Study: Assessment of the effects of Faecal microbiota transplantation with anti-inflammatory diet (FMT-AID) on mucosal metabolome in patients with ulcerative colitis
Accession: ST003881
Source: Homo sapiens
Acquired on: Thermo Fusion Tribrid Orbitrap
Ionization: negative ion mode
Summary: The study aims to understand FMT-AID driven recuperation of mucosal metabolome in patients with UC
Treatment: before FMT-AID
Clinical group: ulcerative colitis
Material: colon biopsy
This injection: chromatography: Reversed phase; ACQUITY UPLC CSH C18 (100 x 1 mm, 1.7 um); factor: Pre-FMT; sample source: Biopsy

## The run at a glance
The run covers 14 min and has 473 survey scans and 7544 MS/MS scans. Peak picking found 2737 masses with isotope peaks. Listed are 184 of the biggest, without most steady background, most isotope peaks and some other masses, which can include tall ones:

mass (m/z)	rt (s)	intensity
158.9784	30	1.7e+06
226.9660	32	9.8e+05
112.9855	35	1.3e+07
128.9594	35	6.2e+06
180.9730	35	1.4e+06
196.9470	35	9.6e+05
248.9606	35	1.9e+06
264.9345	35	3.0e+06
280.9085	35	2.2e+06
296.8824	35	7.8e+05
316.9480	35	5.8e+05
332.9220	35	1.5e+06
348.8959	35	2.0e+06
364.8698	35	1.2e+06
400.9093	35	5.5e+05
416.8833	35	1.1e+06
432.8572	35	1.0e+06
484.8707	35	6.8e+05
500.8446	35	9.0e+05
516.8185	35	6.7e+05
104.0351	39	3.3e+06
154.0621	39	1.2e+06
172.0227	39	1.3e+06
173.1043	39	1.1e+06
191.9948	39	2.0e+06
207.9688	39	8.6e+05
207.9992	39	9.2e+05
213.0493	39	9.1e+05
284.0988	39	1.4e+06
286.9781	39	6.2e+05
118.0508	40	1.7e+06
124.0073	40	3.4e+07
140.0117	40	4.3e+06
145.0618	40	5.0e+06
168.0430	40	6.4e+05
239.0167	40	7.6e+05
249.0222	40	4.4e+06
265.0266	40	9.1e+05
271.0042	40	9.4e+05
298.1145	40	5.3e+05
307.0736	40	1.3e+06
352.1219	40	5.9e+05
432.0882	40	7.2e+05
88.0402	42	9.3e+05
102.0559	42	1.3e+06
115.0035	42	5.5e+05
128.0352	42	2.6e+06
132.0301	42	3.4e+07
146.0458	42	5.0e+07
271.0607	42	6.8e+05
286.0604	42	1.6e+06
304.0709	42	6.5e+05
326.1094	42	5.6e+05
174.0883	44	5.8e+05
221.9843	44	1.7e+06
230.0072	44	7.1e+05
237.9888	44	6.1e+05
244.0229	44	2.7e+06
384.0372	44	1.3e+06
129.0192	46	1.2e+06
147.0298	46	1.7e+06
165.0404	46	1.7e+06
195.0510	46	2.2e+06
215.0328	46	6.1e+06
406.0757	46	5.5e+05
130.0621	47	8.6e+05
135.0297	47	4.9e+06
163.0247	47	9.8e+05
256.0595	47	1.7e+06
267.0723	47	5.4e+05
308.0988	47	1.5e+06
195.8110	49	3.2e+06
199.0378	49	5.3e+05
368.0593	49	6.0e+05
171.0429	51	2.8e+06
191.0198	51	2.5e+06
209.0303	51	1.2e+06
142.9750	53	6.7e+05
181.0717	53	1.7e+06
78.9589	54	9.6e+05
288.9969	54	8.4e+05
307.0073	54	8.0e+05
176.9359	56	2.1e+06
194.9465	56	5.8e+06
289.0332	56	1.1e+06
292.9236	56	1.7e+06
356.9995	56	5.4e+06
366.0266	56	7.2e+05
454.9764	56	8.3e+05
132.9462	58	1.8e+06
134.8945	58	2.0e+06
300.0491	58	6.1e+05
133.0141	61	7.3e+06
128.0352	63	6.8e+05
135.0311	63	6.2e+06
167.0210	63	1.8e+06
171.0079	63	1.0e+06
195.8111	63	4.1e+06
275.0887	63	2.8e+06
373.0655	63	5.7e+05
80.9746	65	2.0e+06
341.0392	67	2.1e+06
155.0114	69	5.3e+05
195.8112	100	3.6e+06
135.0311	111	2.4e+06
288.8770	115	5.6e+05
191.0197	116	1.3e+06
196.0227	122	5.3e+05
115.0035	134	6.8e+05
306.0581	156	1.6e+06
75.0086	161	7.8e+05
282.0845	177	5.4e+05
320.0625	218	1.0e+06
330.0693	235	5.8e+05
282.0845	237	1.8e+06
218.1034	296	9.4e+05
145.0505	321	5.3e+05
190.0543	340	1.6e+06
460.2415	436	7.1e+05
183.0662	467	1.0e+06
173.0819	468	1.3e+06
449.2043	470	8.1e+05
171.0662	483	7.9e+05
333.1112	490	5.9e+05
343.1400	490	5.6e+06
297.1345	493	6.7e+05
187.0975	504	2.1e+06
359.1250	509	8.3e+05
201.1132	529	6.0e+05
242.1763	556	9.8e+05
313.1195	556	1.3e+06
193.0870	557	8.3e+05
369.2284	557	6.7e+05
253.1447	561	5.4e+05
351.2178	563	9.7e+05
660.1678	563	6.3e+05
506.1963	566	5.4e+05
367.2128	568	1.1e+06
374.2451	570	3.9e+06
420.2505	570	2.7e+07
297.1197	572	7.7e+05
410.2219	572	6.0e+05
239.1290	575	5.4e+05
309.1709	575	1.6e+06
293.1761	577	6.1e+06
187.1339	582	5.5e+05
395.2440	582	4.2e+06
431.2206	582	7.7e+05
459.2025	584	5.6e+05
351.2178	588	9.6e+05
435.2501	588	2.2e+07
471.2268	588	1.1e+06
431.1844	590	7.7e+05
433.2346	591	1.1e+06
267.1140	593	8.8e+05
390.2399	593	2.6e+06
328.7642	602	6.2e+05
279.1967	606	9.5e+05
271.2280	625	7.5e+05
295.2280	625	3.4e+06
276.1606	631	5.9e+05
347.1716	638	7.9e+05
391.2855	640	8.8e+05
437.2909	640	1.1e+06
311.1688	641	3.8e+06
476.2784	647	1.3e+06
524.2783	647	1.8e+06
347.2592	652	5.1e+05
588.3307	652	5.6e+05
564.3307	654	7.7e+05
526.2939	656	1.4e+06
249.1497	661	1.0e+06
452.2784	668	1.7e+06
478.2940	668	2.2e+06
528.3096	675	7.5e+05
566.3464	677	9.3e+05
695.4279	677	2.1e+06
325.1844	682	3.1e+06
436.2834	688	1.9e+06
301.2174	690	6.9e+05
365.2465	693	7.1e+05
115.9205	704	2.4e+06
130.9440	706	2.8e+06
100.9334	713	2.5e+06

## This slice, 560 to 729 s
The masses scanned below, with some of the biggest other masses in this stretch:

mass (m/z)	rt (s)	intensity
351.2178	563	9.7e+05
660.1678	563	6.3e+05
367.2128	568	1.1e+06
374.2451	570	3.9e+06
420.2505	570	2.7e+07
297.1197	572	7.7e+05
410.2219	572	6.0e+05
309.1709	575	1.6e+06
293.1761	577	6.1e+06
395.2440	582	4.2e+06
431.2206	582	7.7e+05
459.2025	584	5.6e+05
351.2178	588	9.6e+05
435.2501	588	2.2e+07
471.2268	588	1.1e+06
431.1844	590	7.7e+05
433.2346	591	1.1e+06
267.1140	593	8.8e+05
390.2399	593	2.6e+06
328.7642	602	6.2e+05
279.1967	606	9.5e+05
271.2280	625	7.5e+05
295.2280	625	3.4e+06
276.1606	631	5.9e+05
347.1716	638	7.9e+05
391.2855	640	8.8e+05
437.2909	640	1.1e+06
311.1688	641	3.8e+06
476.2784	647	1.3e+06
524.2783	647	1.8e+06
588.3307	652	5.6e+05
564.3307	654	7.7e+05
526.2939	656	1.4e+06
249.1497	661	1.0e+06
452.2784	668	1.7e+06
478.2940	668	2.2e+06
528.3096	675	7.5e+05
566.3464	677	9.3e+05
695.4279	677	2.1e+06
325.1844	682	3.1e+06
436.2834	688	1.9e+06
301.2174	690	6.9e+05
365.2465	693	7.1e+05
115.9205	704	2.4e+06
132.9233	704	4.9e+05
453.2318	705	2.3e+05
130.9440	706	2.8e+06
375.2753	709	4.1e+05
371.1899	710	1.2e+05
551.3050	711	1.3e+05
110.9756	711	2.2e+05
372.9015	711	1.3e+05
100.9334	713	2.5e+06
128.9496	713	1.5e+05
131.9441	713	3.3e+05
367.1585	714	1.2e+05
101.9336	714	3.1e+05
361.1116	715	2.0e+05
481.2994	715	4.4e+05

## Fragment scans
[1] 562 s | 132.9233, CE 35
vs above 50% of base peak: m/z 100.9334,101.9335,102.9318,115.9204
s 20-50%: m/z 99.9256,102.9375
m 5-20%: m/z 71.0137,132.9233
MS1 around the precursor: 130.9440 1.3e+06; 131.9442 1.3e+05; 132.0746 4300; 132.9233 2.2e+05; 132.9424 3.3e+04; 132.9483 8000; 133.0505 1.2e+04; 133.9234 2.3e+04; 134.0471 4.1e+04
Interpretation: Reads as inorganic or metal-containing ion.

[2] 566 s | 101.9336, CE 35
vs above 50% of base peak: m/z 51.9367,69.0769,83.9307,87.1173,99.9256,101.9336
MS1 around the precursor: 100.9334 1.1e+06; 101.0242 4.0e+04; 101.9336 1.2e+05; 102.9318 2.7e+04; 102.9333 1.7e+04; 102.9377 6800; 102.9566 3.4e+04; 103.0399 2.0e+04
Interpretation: Reads as inorganic or metal-containing ion.

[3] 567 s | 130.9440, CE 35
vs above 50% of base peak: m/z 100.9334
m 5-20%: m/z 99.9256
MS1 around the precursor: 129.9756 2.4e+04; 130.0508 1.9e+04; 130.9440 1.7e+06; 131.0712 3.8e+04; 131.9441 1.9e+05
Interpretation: Reads as inorganic or metal-containing ion.

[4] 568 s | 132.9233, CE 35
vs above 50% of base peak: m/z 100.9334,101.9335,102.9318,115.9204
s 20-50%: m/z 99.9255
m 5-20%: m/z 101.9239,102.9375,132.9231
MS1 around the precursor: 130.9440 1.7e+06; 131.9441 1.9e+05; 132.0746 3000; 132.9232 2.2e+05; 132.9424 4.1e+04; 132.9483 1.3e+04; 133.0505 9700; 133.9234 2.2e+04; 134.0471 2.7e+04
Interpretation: Reads as inorganic or metal-containing ion.

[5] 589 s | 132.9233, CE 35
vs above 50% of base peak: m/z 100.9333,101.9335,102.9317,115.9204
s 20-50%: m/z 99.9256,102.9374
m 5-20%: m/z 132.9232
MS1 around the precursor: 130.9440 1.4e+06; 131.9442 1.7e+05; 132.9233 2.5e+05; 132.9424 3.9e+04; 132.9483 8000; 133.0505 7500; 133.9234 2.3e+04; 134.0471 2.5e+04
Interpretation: Reads as inorganic or metal-containing ion.

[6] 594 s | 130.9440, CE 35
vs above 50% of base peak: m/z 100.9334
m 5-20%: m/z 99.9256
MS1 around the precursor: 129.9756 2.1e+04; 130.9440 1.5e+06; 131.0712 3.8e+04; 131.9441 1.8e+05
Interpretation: Reads as inorganic or metal-containing ion.

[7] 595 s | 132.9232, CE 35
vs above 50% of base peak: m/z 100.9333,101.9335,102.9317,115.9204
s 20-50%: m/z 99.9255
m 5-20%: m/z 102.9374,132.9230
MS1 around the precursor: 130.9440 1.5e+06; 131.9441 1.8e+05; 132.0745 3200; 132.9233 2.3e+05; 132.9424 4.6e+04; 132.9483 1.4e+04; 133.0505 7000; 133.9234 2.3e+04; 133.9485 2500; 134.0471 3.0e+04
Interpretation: Reads as inorganic or metal-containing ion.

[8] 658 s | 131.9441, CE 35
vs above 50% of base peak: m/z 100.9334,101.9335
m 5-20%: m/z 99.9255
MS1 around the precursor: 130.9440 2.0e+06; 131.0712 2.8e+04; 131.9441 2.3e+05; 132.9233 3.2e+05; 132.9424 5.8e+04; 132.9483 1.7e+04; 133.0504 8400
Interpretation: Reads as inorganic or metal-containing ion.

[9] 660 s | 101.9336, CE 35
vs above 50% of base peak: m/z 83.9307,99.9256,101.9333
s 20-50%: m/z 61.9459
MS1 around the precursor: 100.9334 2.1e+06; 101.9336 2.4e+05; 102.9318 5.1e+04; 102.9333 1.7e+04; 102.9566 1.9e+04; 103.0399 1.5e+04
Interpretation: Reads as inorganic or metal-containing ion.

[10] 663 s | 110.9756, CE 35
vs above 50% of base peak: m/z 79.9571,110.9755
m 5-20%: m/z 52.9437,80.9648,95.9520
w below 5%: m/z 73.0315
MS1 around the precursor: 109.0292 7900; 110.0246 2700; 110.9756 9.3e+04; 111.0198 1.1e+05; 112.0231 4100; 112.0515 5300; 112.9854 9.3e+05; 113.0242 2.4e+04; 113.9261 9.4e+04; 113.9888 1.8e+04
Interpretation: [M-H]- of CH4O4S, probably Methyl bisulfate, COS(=O)(=O)O. Class: Organic sulfuric acids and derivatives. The spectrum may be mixed.
Peak assignments:
- 110.9755 precursor
- 80.9648 HO3S-
Chance of each structure for CH4O4S [M-H]-:
- 81% Methyl bisulfate, COS(=O)(=O)O
- 19% other

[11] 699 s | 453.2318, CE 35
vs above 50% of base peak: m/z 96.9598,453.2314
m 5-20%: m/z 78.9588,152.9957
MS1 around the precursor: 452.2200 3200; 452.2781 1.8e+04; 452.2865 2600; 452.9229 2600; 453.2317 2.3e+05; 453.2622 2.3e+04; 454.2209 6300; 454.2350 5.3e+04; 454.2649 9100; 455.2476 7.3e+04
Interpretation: Ion C24H37O6S-, likely [M-H]- of C24H38O6S; structure open. Class: Steroids and steroid derivatives.
Peak assignments:
- 453.2314 precursor
- 96.9598 HO4S-
Chance of each structure for C24H38O6S [M-H]-:
- 26% CC(CCC(=O)O)C1CCC2C3CC=C4CC(OS(=O)(=O)O)CCC4(C)C3CCC12C
- 12% CC(CCC(=O)O)C1CCC2C3C4CC5CC(CCC5(C)C3CCC12C)OS(=O)(=O)O4
- 8% CC(=O)CC(C)C1CCC2C3CC(O)C4CC(OS(=O)(=O)O)CCC4(C)C3=CCC12C
- 54% other

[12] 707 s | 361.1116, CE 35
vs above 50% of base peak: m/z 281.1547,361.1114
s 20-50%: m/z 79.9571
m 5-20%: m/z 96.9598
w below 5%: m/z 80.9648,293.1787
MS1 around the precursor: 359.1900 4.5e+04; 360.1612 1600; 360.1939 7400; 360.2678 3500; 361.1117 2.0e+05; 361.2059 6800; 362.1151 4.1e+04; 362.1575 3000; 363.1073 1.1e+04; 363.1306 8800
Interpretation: Ion C19H21O5S-, likely [M-H]- of C19H22O5S; structure open.
Peak assignments:
- 361.1114 precursor
- 281.1547 C19H21O2-
- 96.9598 HO4S-
- 80.9648 HO3S-

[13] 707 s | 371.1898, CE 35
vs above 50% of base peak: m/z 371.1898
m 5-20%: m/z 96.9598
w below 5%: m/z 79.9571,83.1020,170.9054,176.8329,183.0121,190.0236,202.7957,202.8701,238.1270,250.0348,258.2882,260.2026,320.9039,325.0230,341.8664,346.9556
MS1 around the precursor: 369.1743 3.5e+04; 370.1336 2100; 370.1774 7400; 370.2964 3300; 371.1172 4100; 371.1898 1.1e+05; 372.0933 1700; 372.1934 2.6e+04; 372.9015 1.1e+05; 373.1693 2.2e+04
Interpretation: Best ion formula, uncertain: C19H31O5S-. Class: Benzene and substituted derivatives. This ion alone may not settle the call.
Peak assignments:
- 371.1898 precursor
- 183.0121 C8H7O3S-
- 96.9598 HO4S-

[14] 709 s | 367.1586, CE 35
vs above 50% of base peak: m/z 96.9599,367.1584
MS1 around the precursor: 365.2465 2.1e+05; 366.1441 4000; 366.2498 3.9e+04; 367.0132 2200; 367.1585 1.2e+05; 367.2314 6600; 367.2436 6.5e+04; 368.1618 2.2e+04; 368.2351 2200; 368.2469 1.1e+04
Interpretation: Tentatively dehydroepiandrosterone sulfate, CC12CCC3C(CC=C4CC(OS(=O)(=O)O)CCC43C)C1CCC2=O or a related isomer (C19H28O5S, [M-H]-). Class: Steroids and steroid derivatives.
Peak assignments:
- 367.1584 precursor
- 96.9599 HO4S-
Chance of each structure for C19H28O5S [M-H]-:
- 32% dehydroepiandrosterone sulfate, CC12CCC3C(CC=C4CC(OS(=O)(=O)O)CCC43C)C1CCC2=O
- 6% CC1CC2C(CC=C3CC(OS(=O)(=O)O)CCC32C)C2CCC(=O)C12
- 5% CC12CCCCC1=CCC1C2CCC2(COS(=O)(=O)O)C(=O)CCC12
- 57% other

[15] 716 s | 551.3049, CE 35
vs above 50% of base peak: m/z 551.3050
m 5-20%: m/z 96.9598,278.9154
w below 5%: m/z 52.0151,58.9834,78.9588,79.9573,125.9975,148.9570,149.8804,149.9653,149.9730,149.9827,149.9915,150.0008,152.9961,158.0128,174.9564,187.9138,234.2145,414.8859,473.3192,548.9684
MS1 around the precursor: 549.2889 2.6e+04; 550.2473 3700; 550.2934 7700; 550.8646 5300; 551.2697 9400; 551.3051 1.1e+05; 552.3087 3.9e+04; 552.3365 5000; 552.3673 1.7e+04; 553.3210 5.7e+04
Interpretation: Best ion formula, uncertain: C30H47O7S-.

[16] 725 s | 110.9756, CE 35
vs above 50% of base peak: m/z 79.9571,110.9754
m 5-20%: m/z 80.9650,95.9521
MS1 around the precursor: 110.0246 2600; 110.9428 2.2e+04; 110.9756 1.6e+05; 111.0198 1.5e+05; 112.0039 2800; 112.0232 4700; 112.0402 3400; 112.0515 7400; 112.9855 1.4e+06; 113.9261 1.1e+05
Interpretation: [M-H]- of CH4O4S, probably Methyl bisulfate, COS(=O)(=O)O. Class: Organic sulfuric acids and derivatives. The spectrum may be mixed.
Peak assignments:
- 110.9754 precursor
- 80.9650 HO3S-
Chance of each structure for CH4O4S [M-H]-:
- 81% Methyl bisulfate, COS(=O)(=O)O
- 19% other

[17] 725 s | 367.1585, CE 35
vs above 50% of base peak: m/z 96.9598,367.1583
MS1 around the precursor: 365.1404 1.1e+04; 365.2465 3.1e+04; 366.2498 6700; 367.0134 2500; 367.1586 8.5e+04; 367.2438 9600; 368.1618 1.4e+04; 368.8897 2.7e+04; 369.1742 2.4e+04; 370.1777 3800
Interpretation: [M-H]- of C19H28O5S; best candidate, uncertain: dehydroepiandrosterone sulfate, CC12CCC3C(CC=C4CC(OS(=O)(=O)O)CCC43C)C1CCC2=O. Class: Steroids and steroid derivatives.
Peak assignments:
- 367.1583 precursor
- 96.9598 HO4S-
Chance of each structure for C19H28O5S [M-H]-:
- 66% dehydroepiandrosterone sulfate, CC12CCC3C(CC=C4CC(OS(=O)(=O)O)CCC43C)C1CCC2=O
- 11% CC1CC2C(CC=C3CC(OS(=O)(=O)O)CCC32C)C2CCC(=O)C12
- 23% other

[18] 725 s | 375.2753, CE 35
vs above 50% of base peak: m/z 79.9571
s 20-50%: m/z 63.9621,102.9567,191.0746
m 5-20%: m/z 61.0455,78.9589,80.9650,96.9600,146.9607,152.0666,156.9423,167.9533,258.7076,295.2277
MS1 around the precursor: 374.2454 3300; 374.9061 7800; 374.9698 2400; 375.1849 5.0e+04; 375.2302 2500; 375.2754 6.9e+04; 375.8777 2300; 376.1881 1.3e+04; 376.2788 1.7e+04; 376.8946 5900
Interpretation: Ion formula C20H39O6-; adduct and structure open. A better scan would help confirm this. Much of the strong signal is not assigned to this ion.

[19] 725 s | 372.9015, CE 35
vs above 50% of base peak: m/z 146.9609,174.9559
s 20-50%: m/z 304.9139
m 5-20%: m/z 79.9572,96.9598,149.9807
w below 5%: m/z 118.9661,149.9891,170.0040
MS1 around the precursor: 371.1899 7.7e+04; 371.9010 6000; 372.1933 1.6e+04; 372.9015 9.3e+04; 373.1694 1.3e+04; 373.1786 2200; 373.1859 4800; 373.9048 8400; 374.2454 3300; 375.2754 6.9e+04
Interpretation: Reads as inorganic or metal-containing ion.

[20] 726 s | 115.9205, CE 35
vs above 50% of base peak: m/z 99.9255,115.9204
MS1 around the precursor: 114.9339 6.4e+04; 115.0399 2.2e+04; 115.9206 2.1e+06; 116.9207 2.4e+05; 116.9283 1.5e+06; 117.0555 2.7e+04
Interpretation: Reads as inorganic or metal-containing ion. A better scan would help confirm this.

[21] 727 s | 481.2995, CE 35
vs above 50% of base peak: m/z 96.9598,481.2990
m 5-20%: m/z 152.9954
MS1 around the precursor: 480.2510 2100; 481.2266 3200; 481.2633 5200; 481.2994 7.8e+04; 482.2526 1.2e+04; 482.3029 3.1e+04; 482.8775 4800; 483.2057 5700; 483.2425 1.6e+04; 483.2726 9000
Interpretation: Ion C27H45O5S-, likely [M-H]- of C27H46O5S; structure open. Class: Steroids and steroid derivatives. A better scan would help confirm this.
Peak assignments:
- 481.2990 precursor
- 96.9598 HO4S-
Chance of each structure for C27H46O5S [M-H]-:
- 41% larsucosterol, CC(CCCC(C)(C)O)C1CCC2C3CC=C4CC(OS(=O)(=O)O)CCC4(C)C3CCC12C
- 7% CC(C)CCCC(C)C1CCC2C3CC4OC45CC(OS(=O)(=O)O)CCC5(C)C3CCC12C
- 4% hydroxycholesterol 3-sulfate, CC(C)C(O)CCC(C)C1CCC2C3CC=C4CC(OS(=O)(=O)O)CCC4(C)C3CCC12C
- 4% hydroxycholesterol 24-sulfate, CC(C)C(CCC(C)C1CCC2C3CC=C4CC(O)CCC4(C)C3CCC12C)OS(=O)(=O)O
- 4% CC(C)CCCC(C)C1CCC2C3C(O)C=C4CC(OS(=O)(=O)O)CCC4(C)C3CCC12C
- 40% other

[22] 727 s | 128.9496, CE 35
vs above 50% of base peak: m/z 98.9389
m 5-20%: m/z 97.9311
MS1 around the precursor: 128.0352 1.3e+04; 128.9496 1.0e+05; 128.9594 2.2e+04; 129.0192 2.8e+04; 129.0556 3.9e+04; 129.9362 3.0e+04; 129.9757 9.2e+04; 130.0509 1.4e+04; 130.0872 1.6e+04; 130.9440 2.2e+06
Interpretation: Reads as inorganic or metal-containing ion.

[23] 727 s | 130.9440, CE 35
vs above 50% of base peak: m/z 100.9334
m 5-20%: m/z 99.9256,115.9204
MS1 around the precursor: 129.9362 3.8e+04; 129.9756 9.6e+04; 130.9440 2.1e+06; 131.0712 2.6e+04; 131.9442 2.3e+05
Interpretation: Reads as inorganic or metal-containing ion.

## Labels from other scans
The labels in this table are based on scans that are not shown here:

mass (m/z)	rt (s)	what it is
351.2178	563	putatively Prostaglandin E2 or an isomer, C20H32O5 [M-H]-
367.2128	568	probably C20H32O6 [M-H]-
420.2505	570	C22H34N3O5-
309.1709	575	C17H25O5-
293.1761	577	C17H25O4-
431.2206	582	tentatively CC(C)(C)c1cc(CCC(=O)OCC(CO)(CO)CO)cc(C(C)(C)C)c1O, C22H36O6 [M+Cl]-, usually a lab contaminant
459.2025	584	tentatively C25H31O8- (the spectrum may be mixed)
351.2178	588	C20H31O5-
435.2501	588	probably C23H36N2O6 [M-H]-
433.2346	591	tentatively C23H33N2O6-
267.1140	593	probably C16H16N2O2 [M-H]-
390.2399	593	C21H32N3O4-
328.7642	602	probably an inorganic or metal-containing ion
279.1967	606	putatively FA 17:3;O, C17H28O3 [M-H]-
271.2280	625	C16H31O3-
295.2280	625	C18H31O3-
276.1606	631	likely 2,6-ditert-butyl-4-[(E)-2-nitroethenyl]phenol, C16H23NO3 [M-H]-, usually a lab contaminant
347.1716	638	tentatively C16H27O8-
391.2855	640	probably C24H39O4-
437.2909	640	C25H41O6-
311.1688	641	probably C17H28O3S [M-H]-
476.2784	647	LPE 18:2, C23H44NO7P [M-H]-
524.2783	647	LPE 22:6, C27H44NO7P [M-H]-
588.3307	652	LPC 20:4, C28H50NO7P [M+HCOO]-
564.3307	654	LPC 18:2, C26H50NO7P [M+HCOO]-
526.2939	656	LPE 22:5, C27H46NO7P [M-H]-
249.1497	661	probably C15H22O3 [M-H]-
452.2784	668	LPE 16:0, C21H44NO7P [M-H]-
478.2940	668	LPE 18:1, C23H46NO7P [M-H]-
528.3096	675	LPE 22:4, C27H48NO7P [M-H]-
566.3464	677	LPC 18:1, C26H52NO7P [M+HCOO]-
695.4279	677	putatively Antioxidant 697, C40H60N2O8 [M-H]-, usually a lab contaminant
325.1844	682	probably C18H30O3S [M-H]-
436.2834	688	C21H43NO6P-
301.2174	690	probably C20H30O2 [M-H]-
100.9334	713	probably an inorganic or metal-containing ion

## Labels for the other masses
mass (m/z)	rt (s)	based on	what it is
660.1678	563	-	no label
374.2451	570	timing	probably [M-H]- of the molecule that gives 420.2505 (C21H33N3O3)
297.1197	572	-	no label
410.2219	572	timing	probably [M+Cl]- of the molecule that gives 420.2505 (C21H33N3O3)
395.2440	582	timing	probably [M-H]- of the molecule that gives 431.2206 (C22H36O6), usually a lab contaminant
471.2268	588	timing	probably [M+Cl]- of the molecule that gives 435.2501 (C23H36N2O6)
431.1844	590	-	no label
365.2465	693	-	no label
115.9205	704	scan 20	probably an inorganic or metal-containing ion
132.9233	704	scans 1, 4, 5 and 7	probably an inorganic or metal-containing ion
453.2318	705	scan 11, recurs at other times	probably C24H38O6S [M-H]- (perhaps background, or a peak's tail)
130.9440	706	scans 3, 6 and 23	probably an inorganic or metal-containing ion
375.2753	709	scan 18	probably C20H39O6- (the spectrum may be mixed)
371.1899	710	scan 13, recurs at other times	tentatively C19H31O5S- (perhaps background, or a peak's tail)
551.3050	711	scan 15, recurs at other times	tentatively C30H47O7S- (perhaps background, or a peak's tail)
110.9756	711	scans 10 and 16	likely Methyl bisulfate, CH4O4S [M-H]- (the spectrum may be mixed)
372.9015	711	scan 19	probably an inorganic or metal-containing ion
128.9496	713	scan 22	probably an inorganic or metal-containing ion
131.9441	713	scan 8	probably an inorganic or metal-containing ion
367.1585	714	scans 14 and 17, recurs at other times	tentatively dehydroepiandrosterone sulfate or an isomer, C19H28O5S [M-H]- (perhaps background, or a peak's tail)
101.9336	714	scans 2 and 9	probably an inorganic or metal-containing ion
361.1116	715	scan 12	probably C19H22O5S [M-H]-
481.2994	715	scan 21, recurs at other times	probably C27H46O5S [M-H]- (perhaps background, or a peak's tail)

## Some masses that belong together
- At 570 s, 3 masses probably come from one molecule, C21H33N3O3: 420.2505 [M+HCOO]-, 374.2451 [M-H]- and 410.2219 [M+Cl]-.
- At 582 s, 2 masses probably come from one molecule, tentatively CC(C)(C)c1cc(CCC(=O)OCC(CO)(CO)CO)cc(C(C)(C)C)c1O (C22H36O6), usually a lab contaminant: 431.2206 [M+Cl]- and 395.2440 [M-H]-.
- At 588 s, 2 masses probably come from one molecule, C23H36N2O6: 435.2501 [M-H]- and 471.2268 [M+Cl]-.